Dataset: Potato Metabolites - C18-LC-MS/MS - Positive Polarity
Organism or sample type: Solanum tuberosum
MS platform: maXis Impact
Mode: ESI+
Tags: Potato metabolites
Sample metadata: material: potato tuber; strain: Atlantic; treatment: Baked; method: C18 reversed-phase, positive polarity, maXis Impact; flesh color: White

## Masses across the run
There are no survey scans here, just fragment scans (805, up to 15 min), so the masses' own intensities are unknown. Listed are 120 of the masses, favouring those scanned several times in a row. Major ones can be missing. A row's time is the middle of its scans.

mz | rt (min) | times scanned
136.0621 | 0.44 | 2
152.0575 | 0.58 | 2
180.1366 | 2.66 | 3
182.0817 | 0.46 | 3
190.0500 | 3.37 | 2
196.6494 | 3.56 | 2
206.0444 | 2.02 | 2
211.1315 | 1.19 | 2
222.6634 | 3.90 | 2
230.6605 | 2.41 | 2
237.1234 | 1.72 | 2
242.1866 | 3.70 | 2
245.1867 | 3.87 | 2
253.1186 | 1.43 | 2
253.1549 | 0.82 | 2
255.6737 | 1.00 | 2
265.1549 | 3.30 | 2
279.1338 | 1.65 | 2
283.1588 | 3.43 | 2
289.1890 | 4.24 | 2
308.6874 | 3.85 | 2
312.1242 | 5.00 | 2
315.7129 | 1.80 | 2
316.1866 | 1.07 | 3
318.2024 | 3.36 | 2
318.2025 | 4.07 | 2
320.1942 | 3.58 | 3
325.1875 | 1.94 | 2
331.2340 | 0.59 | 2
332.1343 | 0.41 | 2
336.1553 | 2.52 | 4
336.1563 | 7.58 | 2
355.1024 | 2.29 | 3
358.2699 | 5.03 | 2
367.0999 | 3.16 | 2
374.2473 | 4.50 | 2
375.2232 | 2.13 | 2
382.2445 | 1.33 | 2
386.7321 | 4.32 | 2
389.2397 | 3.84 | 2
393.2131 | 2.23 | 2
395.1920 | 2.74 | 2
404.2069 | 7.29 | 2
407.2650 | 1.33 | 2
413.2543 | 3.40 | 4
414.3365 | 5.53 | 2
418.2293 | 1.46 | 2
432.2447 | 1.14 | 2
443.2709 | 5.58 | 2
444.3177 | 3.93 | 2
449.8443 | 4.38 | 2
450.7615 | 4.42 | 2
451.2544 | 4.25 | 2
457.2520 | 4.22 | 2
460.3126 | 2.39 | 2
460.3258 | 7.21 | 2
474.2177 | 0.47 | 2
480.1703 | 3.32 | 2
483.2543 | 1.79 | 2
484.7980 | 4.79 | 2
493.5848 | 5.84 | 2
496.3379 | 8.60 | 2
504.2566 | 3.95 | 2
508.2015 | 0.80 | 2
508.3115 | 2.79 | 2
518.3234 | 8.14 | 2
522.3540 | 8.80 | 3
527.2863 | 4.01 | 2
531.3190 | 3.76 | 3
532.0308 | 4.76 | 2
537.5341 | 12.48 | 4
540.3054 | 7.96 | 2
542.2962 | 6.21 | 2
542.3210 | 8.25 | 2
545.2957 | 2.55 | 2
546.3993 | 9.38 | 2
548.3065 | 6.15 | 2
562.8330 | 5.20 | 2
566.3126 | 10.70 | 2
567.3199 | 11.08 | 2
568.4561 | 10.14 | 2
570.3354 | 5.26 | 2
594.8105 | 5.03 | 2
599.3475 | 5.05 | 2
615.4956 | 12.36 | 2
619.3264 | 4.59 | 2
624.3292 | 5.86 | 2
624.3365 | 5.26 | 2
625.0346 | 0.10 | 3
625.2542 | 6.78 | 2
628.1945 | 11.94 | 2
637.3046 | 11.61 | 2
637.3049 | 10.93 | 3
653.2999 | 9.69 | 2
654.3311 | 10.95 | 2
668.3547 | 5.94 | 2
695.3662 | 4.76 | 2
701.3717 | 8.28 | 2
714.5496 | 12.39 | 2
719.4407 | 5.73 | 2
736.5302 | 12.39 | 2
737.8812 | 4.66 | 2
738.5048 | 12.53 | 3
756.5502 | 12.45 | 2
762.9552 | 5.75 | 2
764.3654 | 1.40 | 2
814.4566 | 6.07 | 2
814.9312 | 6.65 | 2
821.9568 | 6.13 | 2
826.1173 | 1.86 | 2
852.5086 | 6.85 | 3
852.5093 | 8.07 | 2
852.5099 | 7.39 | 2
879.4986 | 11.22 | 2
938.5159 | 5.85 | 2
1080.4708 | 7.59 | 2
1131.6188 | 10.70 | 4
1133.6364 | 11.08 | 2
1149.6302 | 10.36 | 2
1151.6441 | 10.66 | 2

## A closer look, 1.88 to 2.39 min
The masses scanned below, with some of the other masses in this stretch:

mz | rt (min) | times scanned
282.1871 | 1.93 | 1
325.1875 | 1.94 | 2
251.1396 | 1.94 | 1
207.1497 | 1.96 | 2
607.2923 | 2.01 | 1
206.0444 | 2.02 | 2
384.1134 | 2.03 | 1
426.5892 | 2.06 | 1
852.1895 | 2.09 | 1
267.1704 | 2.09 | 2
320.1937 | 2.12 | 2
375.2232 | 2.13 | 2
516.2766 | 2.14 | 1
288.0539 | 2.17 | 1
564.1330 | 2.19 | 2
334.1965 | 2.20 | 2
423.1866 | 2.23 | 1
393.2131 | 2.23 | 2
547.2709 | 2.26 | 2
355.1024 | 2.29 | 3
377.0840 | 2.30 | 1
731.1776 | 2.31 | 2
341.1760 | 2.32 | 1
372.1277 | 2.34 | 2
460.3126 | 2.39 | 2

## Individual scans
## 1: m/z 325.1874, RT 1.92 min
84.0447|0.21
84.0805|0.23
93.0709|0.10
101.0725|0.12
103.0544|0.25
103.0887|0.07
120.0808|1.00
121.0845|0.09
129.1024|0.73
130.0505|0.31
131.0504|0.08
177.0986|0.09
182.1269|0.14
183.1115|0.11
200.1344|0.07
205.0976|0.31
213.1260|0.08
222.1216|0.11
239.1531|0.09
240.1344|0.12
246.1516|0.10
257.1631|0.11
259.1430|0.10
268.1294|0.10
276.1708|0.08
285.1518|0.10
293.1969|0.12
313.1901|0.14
Low-mass fragments fit 103.0544 C8H7+, 93.0709 C7H9+, 84.0805 C5H10N+, 84.0447 C4H6NO+. Possible markers: 84.0805 (lysine or pipecolate immonium), 84.0447 (glutamate or glutamine fragment). Candidate ion formulas, none certain: C15H25N4O4+, score 0.08.

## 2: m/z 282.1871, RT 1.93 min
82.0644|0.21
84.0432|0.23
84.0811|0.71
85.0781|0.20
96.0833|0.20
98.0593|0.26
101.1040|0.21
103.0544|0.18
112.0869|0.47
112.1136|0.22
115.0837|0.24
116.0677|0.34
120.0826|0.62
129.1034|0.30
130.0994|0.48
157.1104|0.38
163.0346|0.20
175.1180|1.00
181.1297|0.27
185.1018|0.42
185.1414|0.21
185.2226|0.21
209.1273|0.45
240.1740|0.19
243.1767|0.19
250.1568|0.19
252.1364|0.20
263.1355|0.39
Low-mass fragments fit 112.1136 C7H14N+, 103.0544 C8H7+, 84.0811 C5H10N+. Possible markers: 84.0811 (lysine or pipecolate immonium).

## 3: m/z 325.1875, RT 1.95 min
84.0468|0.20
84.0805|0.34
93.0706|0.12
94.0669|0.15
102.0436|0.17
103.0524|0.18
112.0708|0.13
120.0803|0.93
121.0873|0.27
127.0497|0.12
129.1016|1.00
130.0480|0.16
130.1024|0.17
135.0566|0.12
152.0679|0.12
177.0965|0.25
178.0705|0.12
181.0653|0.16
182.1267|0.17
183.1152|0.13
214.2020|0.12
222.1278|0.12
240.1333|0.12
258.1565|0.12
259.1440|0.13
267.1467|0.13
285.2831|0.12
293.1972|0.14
Low-mass fragments fit 93.0706 C7H9+, 84.0805 C5H10N+. Possible markers: 84.0805 (lysine or pipecolate immonium).

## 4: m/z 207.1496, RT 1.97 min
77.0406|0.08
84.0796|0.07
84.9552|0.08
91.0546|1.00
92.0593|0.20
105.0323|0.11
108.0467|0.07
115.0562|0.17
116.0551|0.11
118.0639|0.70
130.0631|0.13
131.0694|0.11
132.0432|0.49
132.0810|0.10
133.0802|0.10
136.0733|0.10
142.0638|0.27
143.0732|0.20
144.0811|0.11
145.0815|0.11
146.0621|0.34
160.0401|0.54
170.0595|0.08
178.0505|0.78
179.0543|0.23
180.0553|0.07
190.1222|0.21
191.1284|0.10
C12H19N2O+; most likely C12H18N2O as [M+H]+. No structure assigned. Much of the strong signal is not assigned to this ion.

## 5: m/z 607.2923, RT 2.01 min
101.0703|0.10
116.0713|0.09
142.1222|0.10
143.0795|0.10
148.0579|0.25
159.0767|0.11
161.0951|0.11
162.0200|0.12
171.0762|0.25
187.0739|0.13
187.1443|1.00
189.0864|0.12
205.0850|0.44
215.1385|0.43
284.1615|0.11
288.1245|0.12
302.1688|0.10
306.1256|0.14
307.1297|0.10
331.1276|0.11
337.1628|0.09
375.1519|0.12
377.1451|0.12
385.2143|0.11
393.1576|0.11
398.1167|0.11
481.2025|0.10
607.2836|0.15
Low-mass fragments fit 116.0713 C5H10NO2+, 101.0703 C4H9N2O+.

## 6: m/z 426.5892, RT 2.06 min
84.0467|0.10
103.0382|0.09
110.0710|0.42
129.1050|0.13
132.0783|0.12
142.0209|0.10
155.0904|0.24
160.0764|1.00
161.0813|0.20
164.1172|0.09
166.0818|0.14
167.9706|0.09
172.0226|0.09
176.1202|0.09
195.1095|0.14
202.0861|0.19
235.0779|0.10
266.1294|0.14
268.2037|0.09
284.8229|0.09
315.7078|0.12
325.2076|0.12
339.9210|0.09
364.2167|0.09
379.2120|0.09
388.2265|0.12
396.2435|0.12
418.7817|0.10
Low-mass fragments fit 103.0382 C4H7O3+.

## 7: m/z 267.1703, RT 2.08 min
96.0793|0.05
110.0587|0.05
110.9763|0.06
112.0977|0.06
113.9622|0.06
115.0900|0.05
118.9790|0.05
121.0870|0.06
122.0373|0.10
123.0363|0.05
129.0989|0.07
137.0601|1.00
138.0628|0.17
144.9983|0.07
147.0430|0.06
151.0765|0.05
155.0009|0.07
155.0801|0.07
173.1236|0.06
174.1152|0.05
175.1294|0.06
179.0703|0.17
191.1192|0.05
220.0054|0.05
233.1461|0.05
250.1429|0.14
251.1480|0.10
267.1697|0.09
C14H23N2O3+; most likely C14H22N2O3 as [M+H]+. No structure assigned. Likely class: Phenols.
Fragment ions:
  110.0587 = C6H8NO+ loss of C8H15NO2
  121.0870 = C5H13O3+ loss of C9H10N2
  137.0601 = C8H9O2+ loss of C6H14N2O
  151.0765 = C9H11O2+ loss of C5H12N2O
  179.0703 = C10H11O3+ loss of C4H12N2
  191.1192 = C11H15N2O+ loss of C3H8O2
  250.1429 = C14H20NO3+ loss of NH3
  267.1697 = C14H23N2O3+ precursor
Chance of each structure for C14H22N2O3 [M+H]+:
  COc1cc(CCC(=O)NCCCCN)ccc1O 14%
  other 86%

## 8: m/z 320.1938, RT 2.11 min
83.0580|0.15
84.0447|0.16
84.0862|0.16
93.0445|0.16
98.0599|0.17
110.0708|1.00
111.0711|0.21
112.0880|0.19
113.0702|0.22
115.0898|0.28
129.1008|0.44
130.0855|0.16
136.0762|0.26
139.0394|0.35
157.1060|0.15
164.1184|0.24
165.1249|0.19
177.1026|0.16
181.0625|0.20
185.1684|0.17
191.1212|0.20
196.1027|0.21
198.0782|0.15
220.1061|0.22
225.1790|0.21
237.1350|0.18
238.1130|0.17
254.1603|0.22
Low-mass fragments fit 84.0447 C4H6NO+. Possible markers: 84.0447 (glutamate or glutamine fragment).

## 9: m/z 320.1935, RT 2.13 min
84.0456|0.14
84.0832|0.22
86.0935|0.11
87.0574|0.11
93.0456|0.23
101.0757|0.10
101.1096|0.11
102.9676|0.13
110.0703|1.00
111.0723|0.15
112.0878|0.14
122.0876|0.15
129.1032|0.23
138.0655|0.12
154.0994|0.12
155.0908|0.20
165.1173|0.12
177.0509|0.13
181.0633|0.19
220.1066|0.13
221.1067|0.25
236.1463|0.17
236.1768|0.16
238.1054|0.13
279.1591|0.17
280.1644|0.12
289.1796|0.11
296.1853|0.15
Low-mass fragments fit 84.0456 C4H6NO+.

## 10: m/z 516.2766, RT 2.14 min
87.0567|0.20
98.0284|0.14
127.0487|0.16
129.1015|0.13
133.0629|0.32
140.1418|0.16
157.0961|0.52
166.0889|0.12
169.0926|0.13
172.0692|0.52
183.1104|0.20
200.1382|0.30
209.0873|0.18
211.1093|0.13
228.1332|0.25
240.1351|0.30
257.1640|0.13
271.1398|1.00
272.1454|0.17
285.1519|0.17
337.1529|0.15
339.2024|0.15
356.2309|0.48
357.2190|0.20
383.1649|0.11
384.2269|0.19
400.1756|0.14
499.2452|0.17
Low-mass fragments fit 87.0567 C3H7N2O+.

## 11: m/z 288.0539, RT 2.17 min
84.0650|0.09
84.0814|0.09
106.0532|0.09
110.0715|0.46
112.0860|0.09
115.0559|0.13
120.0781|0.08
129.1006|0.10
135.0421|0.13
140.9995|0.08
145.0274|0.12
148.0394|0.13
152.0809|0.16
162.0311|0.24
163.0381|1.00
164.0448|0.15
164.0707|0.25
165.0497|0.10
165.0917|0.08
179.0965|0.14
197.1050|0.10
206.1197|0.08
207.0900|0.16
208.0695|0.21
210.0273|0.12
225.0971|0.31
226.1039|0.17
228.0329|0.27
Neutral losses: C2H4O2 to 228.0329. Low-mass fragments fit 84.0814 C5H10N+.

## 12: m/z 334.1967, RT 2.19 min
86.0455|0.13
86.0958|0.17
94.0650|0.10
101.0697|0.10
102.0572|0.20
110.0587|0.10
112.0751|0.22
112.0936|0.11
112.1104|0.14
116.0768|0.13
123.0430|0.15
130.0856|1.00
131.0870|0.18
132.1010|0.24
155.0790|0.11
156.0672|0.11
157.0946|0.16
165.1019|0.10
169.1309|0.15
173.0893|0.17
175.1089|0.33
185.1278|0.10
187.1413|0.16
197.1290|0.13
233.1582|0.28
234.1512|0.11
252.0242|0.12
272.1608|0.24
Low-mass fragments fit 101.0697 C4H9N2O+, 94.0650 C6H8N+, 86.0958 C5H12N+. Possible markers: 86.0958 (leucine or isoleucine immonium).

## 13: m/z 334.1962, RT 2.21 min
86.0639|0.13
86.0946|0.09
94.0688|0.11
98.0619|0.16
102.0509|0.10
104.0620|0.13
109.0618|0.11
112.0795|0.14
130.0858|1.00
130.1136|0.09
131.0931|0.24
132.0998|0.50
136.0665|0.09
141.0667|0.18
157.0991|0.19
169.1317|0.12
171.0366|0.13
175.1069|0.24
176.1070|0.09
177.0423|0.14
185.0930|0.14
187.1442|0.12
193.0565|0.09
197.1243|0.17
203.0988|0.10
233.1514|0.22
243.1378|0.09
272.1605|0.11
Tentative composition C14H28N3O6+. The call may need more than this one scan.
Fragment ions:
  109.0618 = C2H9N2O3+
  130.0858 = C6H12NO2+
  141.0667 = C6H9N2O2+ loss of C8H19NO4
  175.1069 = C7H15N2O3+ loss of C7H13NO3
  176.1070 = C11H14NO+
  185.0930 = C8H13N2O3+ loss of C6H15NO3
  187.1442 = C9H19N2O2+ loss of C5H9NO4
  233.1514 = C10H21N2O4+ loss of C4H7NO2
  272.1605 = C12H22N3O4+ loss of C2H6O2

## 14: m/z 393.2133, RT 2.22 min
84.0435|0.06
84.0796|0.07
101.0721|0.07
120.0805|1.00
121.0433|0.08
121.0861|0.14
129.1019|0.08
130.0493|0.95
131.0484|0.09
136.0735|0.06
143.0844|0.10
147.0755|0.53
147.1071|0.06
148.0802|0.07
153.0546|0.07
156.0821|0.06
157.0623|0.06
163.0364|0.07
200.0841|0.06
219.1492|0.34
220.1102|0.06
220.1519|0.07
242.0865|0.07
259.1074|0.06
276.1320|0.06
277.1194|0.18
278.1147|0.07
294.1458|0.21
[M+H]+ of C19H28N4O5; a weak lead is Val-Phe-Gln, CC(C)C(N)C(=O)NC(Cc1ccccc1)C(=O)NC(CCC(N)=O)C(=O)O or something close to it. Likely class: Polypeptides.
Fragment ions:
  84.0435 = C4H6NO+
  84.0796 = C5H10N+
  101.0721 = C4H9N2O+
  130.0493 = C5H8NO3+
  131.0484 = C9H7O+
  143.0844 = C11H11+
  147.0755 = C5H11N2O3+
  153.0546 = C8H9O3+
  156.0821 = C11H10N+
  163.0364 = C4H7N2O5+
  219.1492 = C13H19N2O+ loss of C6H10N2O4
  259.1074 = C14H15N2O3+ loss of C5H14N2O2
  276.1320 = C14H18N3O3+ loss of C5H11NO2
  277.1194 = C14H17N2O4+ loss of C5H12N2O
  278.1147 = C13H16N3O4+ loss of C6H13NO
  294.1458 = C14H20N3O4+ loss of C5H9NO
Chance of each structure for C19H28N4O5 [M+H]+:
  Val-Phe-Gln, CC(C)C(N)C(=O)NC(Cc1ccccc1)C(=O)NC(CCC(N)=O)C(=O)O 38%
  Phe-Val-Gln, CC(C)C(NC(=O)C(N)Cc1ccccc1)C(=O)NC(CCC(N)=O)C(=O)O 10%
  other 52%

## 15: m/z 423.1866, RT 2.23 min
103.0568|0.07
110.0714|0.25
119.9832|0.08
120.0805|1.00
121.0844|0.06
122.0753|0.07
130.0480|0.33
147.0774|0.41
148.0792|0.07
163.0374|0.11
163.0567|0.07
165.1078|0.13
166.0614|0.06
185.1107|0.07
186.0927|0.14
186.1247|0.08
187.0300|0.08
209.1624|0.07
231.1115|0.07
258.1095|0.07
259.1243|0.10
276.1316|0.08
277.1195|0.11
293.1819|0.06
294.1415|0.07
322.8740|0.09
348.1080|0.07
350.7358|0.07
C19H27N4O7+; most likely C19H26N4O7 as [M+H]+. No structure assigned.
Fragment ions:
  110.0714 = C5H8N3+
  147.0774 = C5H11N2O3+
  166.0614 = C7H8N3O2+
  186.0927 = C12H12NO+
  186.1247 = C8H16N3O2+
  209.1624 = C7H21N4O3+
  231.1115 = C13H15N2O2+ loss of C6H12N2O5
  258.1095 = C10H16N3O5+ loss of C9H11NO2
  277.1195 = C14H17N2O4+ loss of C5H10N2O3
  348.1080 = C17H18NO7+ loss of C2H9N3
Chance of each structure for C19H26N4O7 [M+H]+:
  Phe-Glu-Gln, NC(=O)CCC(NC(=O)C(CCC(=O)O)NC(=O)C(N)Cc1ccccc1)C(=O)O 21%
  Glu-Phe-Gln, NC(=O)CCC(NC(=O)C(Cc1ccccc1)NC(=O)C(N)CCC(=O)O)C(=O)O 5%
  NC(=O)CCC(NC(=O)C(Cc1ccccc1)NC(=O)CCC(N)C(=O)O)C(=O)O (in silico) 4%
  Phe-Gln-Glu, NC(=O)CCC(NC(=O)C(N)Cc1ccccc1)C(=O)NC(CCC(=O)O)C(=O)O 4%
  other 66%

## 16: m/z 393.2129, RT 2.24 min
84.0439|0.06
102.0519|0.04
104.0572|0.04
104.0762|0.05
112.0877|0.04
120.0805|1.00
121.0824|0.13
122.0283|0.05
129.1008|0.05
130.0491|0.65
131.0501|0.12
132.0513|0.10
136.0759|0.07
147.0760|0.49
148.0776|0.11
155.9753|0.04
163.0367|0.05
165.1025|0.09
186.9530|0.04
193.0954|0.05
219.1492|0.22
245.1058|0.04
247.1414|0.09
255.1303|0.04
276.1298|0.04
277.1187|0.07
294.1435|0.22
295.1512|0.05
[M+H]+ of C19H28N4O5; a weak lead is Val-Phe-Gln, CC(C)C(N)C(=O)NC(Cc1ccccc1)C(=O)NC(CCC(N)=O)C(=O)O or something close to it. Likely class: Polypeptides.
Fragment ions:
  84.0439 = C4H6NO+
  130.0491 = C5H8NO3+
  136.0759 = C8H10NO+
  147.0760 = C5H11N2O3+
  165.1025 = C9H13N2O+
  219.1492 = C13H19N2O+ loss of C6H10N2O4
  247.1414 = C9H19N4O4+ loss of C10H10O
  277.1187 = C14H17N2O4+ loss of C5H12N2O
  294.1435 = C14H20N3O4+ loss of C5H9NO
Chance of each structure for C19H28N4O5 [M+H]+:
  Val-Phe-Gln, CC(C)C(N)C(=O)NC(Cc1ccccc1)C(=O)NC(CCC(N)=O)C(=O)O 38%
  Phe-Val-Gln, CC(C)C(NC(=O)C(N)Cc1ccccc1)C(=O)NC(CCC(N)=O)C(=O)O 10%
  other 52%

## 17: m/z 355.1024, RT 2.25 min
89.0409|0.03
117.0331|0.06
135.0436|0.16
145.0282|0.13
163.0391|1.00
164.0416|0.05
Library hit: Chlorogenic Acid; C16H18O9; [M+H]+; O=C(C=Cc1ccc(O)c(O)c1)OC1CC(O)(C(=O)O)CC(O)C1O. Could also be Cryptochlorogenic acid (O=C(C=Cc1ccc(O)c(O)c1)OC1C(O)CC(O)(C(=O)O)CC1O). (Organic oxygen compounds / Organooxygen compounds).
Fragment ions:
  117.0331 = C8H5O+
  135.0436 = C8H7O2+
  145.0282 = C9H5O2+
  163.0391 = C9H7O3+ loss of C7H12O6

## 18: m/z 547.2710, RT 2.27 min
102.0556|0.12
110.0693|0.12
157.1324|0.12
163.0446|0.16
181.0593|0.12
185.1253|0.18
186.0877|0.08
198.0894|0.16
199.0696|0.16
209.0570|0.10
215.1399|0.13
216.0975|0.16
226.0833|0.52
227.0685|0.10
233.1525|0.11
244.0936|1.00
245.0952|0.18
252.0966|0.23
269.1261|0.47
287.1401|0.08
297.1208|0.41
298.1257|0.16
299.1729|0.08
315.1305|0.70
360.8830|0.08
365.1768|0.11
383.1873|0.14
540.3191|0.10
C22H39N6O10+; most likely C22H38N6O10 as [M+H]+. No structure assigned. Likely class: Carboxylic acids and derivatives.
Fragment ions:
  102.0556 = C4H8NO2+
  186.0877 = C7H12N3O3+
  215.1399 = C10H19N2O3+
  216.0975 = C8H14N3O4+
  226.0833 = C9H12N3O4+
  244.0936 = C9H14N3O5+
  287.1401 = C16H19N2O3+
  365.1768 = C12H25N6O7+ loss of C10H14O3
  383.1873 = C12H27N6O8+ loss of C10H12O2

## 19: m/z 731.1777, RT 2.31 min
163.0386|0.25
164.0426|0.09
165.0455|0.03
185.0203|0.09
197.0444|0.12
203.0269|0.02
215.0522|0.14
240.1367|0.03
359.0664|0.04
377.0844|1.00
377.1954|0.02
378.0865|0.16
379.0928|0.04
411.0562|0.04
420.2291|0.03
Elutes with scan 17, and the two masses fit one molecule, C16H18O9, as [M+H]+ there and [2M+Na]+ here. The ion is then C32H36NaO18+.
Fragment ions:
  163.0386 = C9H7O3+
  185.0203 = C9H6NaO3+
  197.0444 = C9H9O5+
  215.0522 = C7H12NaO6+

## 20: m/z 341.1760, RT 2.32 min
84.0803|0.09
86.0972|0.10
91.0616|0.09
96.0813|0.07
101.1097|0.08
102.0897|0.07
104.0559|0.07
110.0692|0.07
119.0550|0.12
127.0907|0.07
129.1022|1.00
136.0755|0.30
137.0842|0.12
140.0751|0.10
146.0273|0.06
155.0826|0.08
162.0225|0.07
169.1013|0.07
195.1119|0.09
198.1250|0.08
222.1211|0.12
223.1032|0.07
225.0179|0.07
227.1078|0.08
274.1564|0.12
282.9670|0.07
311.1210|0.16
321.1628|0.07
Low-mass fragments fit 169.1013 C13H13+, 96.0813 C6H10N+, 86.0972 C5H12N+, 84.0803 C5H10N+.

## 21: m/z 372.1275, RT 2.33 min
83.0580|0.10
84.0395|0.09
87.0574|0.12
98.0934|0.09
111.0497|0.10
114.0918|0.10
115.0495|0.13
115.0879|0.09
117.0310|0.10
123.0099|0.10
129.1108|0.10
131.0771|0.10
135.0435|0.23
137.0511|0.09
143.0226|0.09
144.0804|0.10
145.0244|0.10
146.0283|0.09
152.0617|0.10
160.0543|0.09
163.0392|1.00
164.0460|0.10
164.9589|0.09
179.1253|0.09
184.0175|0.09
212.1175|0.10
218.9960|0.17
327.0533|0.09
Appears at about the same time as scan 17, and the two masses fit one molecule, C16H18O9, as [M+H]+ there and [M+NH4]+ here. That would make the ion C16H22NO9+.
Fragment ions:
  114.0918 = C6H12NO+
  135.0435 = C8H7O2+
  144.0804 = C10H10N+
  163.0392 = C9H7O3+

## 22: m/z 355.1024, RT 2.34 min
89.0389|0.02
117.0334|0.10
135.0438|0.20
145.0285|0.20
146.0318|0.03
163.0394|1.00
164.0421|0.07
C16H18O9, seen as [M+H]+. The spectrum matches Chlorogenic Acid, O=C(C=Cc1ccc(O)c(O)c1)OC1CC(O)(C(=O)O)CC(O)C1O (MSI level 2). The isomer Cryptochlorogenic acid (O=C(C=Cc1ccc(O)c(O)c1)OC1C(O)CC(O)(C(=O)O)CC1O) fits about as well. Belongs to Organic oxygen compounds > Organooxygen compounds.
Fragment ions:
  89.0389 = C7H5+
  117.0334 = C8H5O+
  135.0438 = C8H7O2+
  145.0285 = C9H5O2+
  163.0394 = C9H7O3+ loss of C7H12O6

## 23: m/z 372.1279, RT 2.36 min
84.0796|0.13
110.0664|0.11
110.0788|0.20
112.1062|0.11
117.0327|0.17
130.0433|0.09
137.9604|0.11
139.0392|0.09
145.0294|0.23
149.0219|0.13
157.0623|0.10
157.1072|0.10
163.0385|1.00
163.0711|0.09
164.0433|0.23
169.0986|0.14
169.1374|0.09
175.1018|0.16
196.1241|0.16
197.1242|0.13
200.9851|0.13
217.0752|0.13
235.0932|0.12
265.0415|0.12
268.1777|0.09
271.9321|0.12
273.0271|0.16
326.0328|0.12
Comes out with scan 17, and together they fit one molecule, C16H18O9, as [M+H]+ there and [M+NH4]+ here. That would make the ion C16H22NO9+.
Fragment ions:
  84.0796 = C5H10N+
  117.0327 = C8H5O+
  139.0392 = C7H7O3+
  145.0294 = C9H5O2+
  149.0219 = C8H5O3+
  163.0385 = C9H7O3+

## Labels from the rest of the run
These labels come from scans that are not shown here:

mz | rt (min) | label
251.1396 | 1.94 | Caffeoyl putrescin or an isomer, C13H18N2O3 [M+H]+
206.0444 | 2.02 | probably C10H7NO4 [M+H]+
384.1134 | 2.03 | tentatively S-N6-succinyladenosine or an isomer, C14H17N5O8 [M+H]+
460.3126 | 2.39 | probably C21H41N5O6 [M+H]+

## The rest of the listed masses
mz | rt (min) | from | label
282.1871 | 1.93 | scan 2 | no label
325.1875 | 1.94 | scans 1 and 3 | no label
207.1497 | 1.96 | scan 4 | probably C12H18N2O [M+H]+ (the spectrum may be mixed)
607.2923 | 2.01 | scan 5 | no label
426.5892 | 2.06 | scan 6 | no label
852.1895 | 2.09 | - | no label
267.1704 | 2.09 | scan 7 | probably C14H22N2O3 [M+H]+
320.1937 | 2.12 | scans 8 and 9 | no label
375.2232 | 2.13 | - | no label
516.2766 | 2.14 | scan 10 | no label
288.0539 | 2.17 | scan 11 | no label
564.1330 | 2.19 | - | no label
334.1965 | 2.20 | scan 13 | tentatively C14H28N3O6+
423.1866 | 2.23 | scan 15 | probably C19H26N4O7 [M+H]+
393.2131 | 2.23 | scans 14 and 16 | tentatively Val-Phe-Gln or an isomer, C19H28N4O5 [M+H]+
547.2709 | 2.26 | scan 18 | probably C22H38N6O10 [M+H]+
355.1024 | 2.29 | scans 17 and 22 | putatively Chlorogenic Acid or an isomer, C16H18O9 [M+H]+
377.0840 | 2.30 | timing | probably [M+Na]+ of the molecule that gives 355.1024 (putatively Chlorogenic Acid or an isomer)
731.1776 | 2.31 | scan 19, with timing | probably [2M+Na]+ of the molecule that gives 355.1024 (putatively Chlorogenic Acid or an isomer)
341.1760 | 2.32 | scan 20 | no label
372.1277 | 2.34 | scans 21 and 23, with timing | probably [M+NH4]+ of the molecule that gives 355.1024 (putatively Chlorogenic Acid or an isomer)

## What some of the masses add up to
- At 2.29 min, 4 masses probably come from one molecule, putatively Chlorogenic Acid or an isomer (C16H18O9): 355.1024 [M+H]+, 377.0840 [M+Na]+, 372.1277 [M+NH4]+ and 731.1776 [2M+Na]+.